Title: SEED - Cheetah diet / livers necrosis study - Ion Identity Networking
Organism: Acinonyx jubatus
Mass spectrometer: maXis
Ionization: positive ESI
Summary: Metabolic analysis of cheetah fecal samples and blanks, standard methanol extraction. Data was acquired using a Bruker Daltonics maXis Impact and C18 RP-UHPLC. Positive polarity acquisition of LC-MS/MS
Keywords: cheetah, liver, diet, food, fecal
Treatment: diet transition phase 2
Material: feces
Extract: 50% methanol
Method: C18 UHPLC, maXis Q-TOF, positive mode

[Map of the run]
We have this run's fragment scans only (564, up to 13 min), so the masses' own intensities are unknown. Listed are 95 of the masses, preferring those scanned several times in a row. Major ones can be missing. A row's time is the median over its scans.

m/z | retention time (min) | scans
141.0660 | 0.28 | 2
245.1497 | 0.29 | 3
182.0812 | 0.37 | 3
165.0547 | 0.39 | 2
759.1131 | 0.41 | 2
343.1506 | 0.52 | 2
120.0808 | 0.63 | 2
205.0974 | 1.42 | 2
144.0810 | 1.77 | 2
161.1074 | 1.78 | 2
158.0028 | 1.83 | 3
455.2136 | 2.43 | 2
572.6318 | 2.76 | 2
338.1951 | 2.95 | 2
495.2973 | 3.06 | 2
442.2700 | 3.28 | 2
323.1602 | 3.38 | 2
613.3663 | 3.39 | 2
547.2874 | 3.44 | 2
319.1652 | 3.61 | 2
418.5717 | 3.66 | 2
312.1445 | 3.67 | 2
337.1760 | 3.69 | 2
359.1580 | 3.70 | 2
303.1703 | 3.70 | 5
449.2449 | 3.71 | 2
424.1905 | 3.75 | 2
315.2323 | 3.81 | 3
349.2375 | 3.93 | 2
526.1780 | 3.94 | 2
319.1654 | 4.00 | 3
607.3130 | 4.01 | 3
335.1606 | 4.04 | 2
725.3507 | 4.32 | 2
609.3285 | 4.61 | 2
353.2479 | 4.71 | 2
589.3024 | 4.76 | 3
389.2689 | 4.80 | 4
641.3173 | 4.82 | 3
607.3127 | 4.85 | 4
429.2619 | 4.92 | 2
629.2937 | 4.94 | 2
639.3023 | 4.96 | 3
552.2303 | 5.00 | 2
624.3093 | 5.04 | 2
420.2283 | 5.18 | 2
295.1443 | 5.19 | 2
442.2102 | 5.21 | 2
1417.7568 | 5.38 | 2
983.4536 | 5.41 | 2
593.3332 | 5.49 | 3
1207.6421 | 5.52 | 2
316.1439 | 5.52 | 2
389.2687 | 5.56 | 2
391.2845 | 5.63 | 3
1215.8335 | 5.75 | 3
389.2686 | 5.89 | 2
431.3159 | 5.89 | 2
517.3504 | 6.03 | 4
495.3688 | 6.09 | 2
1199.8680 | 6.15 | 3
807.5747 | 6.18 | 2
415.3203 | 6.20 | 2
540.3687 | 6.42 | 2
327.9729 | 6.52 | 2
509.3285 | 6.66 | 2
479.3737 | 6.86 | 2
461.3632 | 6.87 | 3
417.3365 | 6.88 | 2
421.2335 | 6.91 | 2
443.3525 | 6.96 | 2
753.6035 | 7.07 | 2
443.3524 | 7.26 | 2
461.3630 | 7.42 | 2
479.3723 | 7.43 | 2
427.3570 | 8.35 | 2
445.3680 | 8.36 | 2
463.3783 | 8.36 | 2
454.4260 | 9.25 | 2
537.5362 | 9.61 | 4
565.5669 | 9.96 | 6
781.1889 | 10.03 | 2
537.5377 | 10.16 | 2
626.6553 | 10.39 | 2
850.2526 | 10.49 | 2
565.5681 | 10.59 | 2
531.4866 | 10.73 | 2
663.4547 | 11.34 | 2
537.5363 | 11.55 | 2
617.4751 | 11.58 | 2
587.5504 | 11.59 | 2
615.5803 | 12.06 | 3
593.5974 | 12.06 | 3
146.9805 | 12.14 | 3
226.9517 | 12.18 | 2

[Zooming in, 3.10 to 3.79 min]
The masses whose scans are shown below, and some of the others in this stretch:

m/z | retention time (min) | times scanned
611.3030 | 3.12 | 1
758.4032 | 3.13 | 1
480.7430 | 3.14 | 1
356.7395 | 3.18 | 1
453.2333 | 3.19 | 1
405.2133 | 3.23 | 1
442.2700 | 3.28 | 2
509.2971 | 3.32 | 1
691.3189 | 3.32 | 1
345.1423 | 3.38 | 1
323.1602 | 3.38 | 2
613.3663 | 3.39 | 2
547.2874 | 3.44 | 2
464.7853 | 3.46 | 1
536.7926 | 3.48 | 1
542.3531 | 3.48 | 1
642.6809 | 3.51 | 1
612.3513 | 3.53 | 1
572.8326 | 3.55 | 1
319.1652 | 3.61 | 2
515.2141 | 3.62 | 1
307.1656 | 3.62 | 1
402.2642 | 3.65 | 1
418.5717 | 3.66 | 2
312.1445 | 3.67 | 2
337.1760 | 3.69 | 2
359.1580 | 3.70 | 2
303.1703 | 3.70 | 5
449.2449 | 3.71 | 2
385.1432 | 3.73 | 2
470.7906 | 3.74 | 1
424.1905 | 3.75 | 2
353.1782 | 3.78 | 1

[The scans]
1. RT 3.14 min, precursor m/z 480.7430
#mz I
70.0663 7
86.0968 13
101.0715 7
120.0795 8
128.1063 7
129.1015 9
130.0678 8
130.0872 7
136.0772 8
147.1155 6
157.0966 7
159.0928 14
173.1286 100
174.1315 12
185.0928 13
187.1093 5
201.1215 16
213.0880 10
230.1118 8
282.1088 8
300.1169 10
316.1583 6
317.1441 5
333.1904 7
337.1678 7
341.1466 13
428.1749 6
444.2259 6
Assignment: Small ions: 173.1286 C8H17N2O2+, 101.0715 C4H9N2O+, 86.0968 C5H12N+.

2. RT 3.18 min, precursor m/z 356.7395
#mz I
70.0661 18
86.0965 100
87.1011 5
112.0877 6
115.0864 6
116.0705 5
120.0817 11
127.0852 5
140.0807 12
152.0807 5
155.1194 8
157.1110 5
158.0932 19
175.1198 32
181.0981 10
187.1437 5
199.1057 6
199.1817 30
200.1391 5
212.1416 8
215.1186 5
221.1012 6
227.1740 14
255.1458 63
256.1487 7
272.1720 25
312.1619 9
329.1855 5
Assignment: Small ions: 115.0864 C5H11N2O+, 86.0965 C5H12N+. Often a marker: 86.0965 (leucine or isoleucine immonium); isomers are possible.

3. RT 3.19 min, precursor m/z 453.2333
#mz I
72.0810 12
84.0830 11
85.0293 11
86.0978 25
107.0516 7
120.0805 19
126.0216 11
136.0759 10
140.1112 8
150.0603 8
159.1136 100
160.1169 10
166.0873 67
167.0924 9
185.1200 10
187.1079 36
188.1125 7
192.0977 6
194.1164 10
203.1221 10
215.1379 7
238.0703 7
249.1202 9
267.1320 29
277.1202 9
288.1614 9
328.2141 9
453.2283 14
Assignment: Small ions: 136.0759 C8H10NO+, 120.0805 C8H10N+, 72.0810 C4H10N+. Often a marker: 120.0805 (phenylalanine immonium); isomers are possible.

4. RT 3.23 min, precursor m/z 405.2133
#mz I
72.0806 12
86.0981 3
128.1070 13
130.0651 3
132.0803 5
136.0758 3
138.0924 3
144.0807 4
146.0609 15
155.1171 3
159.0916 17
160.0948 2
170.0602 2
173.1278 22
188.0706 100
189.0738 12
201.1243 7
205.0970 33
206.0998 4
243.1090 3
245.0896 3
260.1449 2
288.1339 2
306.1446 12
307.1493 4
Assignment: Likely CC(C)C(N)C(=O)NC(C(=O)NC(Cc1c[nH]c2ccccc12)C(=O)O)C(C)O or a close isomer (C20H28N4O5, [M+H]+). Likely class: Polypeptides.
Assigned peaks: 306.1446 = C15H20N3O4+ (loss of C5H9NO) | 205.0970 = C11H13N2O2+ | 201.1243 = C9H17N2O3+ | 188.0706 = C11H10NO2+ | 173.1278 = C8H17N2O2+ | 159.0916 = C10H11N2+ | 146.0609 = C9H8NO+ | 144.0807 = C10H10N+ | 132.0803 = C9H10N+ | 128.1070 = C7H14NO+ | 72.0806 = C4H10N+

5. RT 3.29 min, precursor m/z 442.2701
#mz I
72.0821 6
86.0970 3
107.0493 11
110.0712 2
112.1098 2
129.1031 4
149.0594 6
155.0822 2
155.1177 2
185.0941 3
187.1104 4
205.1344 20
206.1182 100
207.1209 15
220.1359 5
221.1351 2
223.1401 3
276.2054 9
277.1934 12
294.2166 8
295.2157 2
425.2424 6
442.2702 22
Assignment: Ion C25H36N3O4+, likely [M+H]+ of C25H35N3O4; structure open. Likely class: Phenols.
Assigned peaks: 442.2702 = C25H36N3O4+ (precursor) | 425.2424 = C25H33N2O4+ (loss of NH3) | 206.1182 = C12H16NO2+ | 205.1344 = C12H17N2O+ | 149.0594 = C9H9O2+ | 107.0493 = C7H7O+
Ranked candidates for C25H35N3O4 [M+H]+: NCCCCN(CCCNC(=O)CCc1ccc(O)cc1)C(=O)CCc1ccc(O)cc1 (in silico): 0.11 | O=C(CCc1ccc(O)cc1)NCCCCNCCCNC(=O)CCc1ccc(O)cc1 (in silico): 0.05 | other: 0.84

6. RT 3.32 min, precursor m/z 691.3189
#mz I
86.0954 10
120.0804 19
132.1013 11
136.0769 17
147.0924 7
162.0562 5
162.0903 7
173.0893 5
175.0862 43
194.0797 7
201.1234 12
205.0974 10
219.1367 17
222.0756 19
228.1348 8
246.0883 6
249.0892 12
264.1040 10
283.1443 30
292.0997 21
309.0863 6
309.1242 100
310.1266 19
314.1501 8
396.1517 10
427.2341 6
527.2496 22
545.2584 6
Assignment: Ion formula probably C33H47N4O12+.
Assigned peaks: 396.1517 = C15H26NO11+ | 314.1501 = C17H20N3O3+ | 309.1242 = C18H17N2O3+ | 309.0863 = C17H13N2O4+ | 283.1443 = C17H19N2O2+ | 249.0892 = C15H11N3O+• | 246.0883 = C12H12N3O3+ | 228.1348 = C10H18N3O3+ | 222.0756 = C11H12NO4+ | 219.1367 = C12H17N3O+• | 205.0974 = C11H13N2O2+ | 201.1234 = C9H17N2O3+ | 175.0862 = C10H11N2O+ | 147.0924 = C9H11N2+ | 132.1013 = C6H14NO2+ | 120.0804 = C8H10N+

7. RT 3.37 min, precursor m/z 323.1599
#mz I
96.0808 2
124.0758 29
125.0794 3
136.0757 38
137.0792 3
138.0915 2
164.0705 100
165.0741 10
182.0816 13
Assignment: Ion formula probably C16H23N2O5+.
Assigned peaks: 182.0816 = C9H12NO3+ (loss of C7H11NO2) | 164.0705 = C9H10NO2+ (loss of C7H13NO3) | 136.0757 = C8H10NO+ (loss of C8H13NO4) | 124.0758 = C7H10NO+ (loss of C9H13NO4)

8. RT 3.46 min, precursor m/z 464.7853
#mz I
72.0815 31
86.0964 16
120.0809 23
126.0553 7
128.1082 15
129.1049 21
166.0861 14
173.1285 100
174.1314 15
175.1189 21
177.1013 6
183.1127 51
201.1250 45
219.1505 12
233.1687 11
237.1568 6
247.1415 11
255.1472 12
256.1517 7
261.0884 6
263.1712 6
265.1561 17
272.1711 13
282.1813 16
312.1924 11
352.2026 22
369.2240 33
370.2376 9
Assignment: Small ions: 173.1285 C8H17N2O2+, 126.0553 C6H8NO2+, 120.0809 C8H10N+, 86.0964 C5H12N+. Often a marker: 120.0809 (phenylalanine immonium), 86.0964 (leucine or isoleucine immonium); isomers are possible.

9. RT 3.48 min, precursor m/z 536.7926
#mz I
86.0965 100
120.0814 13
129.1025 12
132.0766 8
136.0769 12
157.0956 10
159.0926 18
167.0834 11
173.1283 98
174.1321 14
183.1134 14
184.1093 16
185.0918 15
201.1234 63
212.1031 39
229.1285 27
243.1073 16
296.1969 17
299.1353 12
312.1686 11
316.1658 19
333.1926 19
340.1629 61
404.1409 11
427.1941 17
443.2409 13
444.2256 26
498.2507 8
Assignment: Small ions: 173.1283 C8H17N2O2+, 129.1025 C6H13N2O+, 120.0814 C8H10N+, 86.0965 C5H12N+. Often a marker: 86.0965 (leucine or isoleucine immonium); isomers are possible.

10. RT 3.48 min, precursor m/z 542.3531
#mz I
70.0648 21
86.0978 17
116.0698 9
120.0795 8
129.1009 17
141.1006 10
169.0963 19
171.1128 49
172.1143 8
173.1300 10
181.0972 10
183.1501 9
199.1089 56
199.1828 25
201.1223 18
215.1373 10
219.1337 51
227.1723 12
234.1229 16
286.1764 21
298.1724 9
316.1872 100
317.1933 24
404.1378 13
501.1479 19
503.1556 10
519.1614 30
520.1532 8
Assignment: Small ions: 171.1128 C8H15N2O2+, 70.0648 C4H8N+. Often a marker: 70.0648 (proline immonium); isomers are possible.

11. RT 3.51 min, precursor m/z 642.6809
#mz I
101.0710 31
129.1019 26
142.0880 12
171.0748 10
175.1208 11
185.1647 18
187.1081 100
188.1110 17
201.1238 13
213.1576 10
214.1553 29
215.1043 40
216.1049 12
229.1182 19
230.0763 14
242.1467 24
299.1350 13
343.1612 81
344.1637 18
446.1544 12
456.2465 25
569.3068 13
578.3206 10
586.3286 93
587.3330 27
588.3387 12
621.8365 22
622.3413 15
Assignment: Small ions: 129.1019 C6H13N2O+, 101.0710 C4H9N2O+.

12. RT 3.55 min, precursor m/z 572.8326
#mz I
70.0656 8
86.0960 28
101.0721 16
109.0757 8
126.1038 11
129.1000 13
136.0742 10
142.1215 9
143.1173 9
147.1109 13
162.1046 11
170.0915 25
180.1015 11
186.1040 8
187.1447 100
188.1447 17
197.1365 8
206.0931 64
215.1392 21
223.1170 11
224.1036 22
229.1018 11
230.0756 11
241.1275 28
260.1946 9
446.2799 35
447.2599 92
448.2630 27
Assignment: Small ions: 109.0757 C6H9N2+, 86.0960 C5H12N+, 70.0656 C4H8N+. Often a marker: 86.0960 (leucine or isoleucine immonium); isomers are possible.

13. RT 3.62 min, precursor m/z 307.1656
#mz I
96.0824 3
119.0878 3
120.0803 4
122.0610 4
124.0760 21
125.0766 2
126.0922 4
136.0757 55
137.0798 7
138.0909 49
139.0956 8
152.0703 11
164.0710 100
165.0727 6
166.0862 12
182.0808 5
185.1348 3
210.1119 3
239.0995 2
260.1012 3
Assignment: Ion formula C16H23N2O4+; adduct and structure open. A better scan would help confirm this.
Assigned peaks: 182.0808 = C9H12NO3+ (loss of C7H11NO) | 166.0862 = C9H12NO2+ (loss of C7H11NO2) | 164.0710 = C9H10NO2+ (loss of C7H13NO2) | 152.0703 = C8H10NO2+ (loss of C8H13NO2) | 138.0909 = C8H12NO+ (loss of C8H11NO3) | 136.0757 = C8H10NO+ (loss of C8H13NO3) | 126.0922 = C7H12NO+ (loss of C9H11NO3) | 124.0760 = C7H10NO+ (loss of C9H13NO3) | 120.0803 = C8H10N+ (loss of C8H13NO4)

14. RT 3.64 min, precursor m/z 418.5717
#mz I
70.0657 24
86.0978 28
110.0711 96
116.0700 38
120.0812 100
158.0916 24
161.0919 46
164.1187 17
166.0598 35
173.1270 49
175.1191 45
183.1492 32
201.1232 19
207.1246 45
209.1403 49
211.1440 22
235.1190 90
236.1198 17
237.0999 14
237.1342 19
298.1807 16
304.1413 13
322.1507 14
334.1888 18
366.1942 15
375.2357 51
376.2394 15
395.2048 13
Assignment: Small ions: 164.1187 C9H14N3+, 161.0919 C6H13N2O3+, 120.0812 C8H10N+, 110.0711 C5H8N3+, 70.0657 C4H8N+. Often a marker: 120.0812 (phenylalanine immonium), 110.0711 (histidine immonium), 70.0657 (proline immonium); isomers are possible.

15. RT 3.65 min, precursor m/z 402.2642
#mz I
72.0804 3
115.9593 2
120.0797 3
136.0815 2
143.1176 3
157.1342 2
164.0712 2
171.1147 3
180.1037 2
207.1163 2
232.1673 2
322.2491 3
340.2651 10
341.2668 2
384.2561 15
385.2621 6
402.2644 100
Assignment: Ion formula probably C24H36NO4+.

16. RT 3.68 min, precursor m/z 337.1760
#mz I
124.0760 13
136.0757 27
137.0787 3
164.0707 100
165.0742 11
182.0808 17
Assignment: Ion formula probably C17H25N2O5+.
Assigned peaks: 182.0808 = C9H12NO3+ (loss of C8H13NO2) | 164.0707 = C9H10NO2+ (loss of C8H15NO3) | 136.0757 = C8H10NO+ | 124.0760 = C7H10NO+

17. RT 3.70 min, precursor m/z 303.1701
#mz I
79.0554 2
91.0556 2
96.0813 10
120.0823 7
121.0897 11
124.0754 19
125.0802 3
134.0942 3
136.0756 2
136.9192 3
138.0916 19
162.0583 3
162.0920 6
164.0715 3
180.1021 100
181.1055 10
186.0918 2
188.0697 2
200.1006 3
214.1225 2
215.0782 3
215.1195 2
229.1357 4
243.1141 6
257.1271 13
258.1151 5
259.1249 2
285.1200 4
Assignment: Ion formula probably C17H23N2O3+.
Assigned peaks: 180.1021 = C10H14NO2+ (loss of C7H9NO) | 162.0920 = C10H12NO+ (loss of C7H11NO2) | 138.0916 = C8H12NO+ (loss of C9H11NO2) | 124.0754 = C7H10NO+ (loss of C10H13NO2) | 96.0813 = C6H10N+

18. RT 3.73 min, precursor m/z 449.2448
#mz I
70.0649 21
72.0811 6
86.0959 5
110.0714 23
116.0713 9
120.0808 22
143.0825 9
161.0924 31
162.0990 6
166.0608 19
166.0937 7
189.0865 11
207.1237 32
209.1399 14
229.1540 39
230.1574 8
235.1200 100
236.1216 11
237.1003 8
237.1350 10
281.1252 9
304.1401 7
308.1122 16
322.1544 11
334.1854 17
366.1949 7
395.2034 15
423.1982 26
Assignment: Probably not a sample metabolite as such: magnesium adduct ion, MgC17H37N4O8+.

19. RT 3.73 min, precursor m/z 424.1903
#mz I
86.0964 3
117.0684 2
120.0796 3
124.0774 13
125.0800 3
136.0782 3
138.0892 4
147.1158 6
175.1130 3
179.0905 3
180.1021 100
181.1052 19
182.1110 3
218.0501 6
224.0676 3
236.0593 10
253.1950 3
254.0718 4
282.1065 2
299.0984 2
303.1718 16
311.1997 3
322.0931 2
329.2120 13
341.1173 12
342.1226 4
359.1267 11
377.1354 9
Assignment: Ion formula probably C20H30N3O5S+.
Assigned peaks: 341.1173 = C15H21N2O5S+ (loss of C5H9N) | 236.0593 = C8H14NO5S+ (loss of C12H16N2) | 180.1021 = C10H14NO2+

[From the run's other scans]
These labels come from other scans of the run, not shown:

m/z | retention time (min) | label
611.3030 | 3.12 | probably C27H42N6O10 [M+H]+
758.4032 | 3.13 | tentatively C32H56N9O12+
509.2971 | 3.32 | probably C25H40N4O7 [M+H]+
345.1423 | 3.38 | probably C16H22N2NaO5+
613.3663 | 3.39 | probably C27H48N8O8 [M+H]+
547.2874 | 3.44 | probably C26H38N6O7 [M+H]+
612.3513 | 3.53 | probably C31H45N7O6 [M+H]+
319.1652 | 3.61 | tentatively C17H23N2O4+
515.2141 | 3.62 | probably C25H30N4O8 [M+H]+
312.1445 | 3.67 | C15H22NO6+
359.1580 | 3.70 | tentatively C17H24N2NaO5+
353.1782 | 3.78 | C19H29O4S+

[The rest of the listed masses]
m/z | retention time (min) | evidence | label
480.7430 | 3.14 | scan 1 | unknown
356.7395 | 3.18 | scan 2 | unknown
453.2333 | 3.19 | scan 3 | unknown
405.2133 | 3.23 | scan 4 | likely CC(C)C(N)C(=O)NC(C(=O)NC(Cc1c[nH]c2ccccc12)C(=O)O)C(C)O or an isomer, C20H28N4O5 [M+H]+
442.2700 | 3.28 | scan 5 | probably C25H35N3O4 [M+H]+
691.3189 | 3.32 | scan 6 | tentatively C33H47N4O12+
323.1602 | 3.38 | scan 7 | tentatively C16H23N2O5+
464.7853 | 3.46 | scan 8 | unknown
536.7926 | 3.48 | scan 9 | unknown
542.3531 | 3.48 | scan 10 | unknown
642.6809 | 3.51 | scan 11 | unknown
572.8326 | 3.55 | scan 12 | unknown
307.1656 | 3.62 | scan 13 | probably C16H23N2O4+
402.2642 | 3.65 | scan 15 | tentatively C24H36NO4+
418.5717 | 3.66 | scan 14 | unknown
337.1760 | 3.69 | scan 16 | tentatively C17H25N2O5+
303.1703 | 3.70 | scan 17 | tentatively C17H23N2O3+
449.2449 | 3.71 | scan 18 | probably a magnesium adduct ion
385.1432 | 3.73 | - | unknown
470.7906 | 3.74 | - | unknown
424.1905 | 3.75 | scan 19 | tentatively C20H30N3O5S+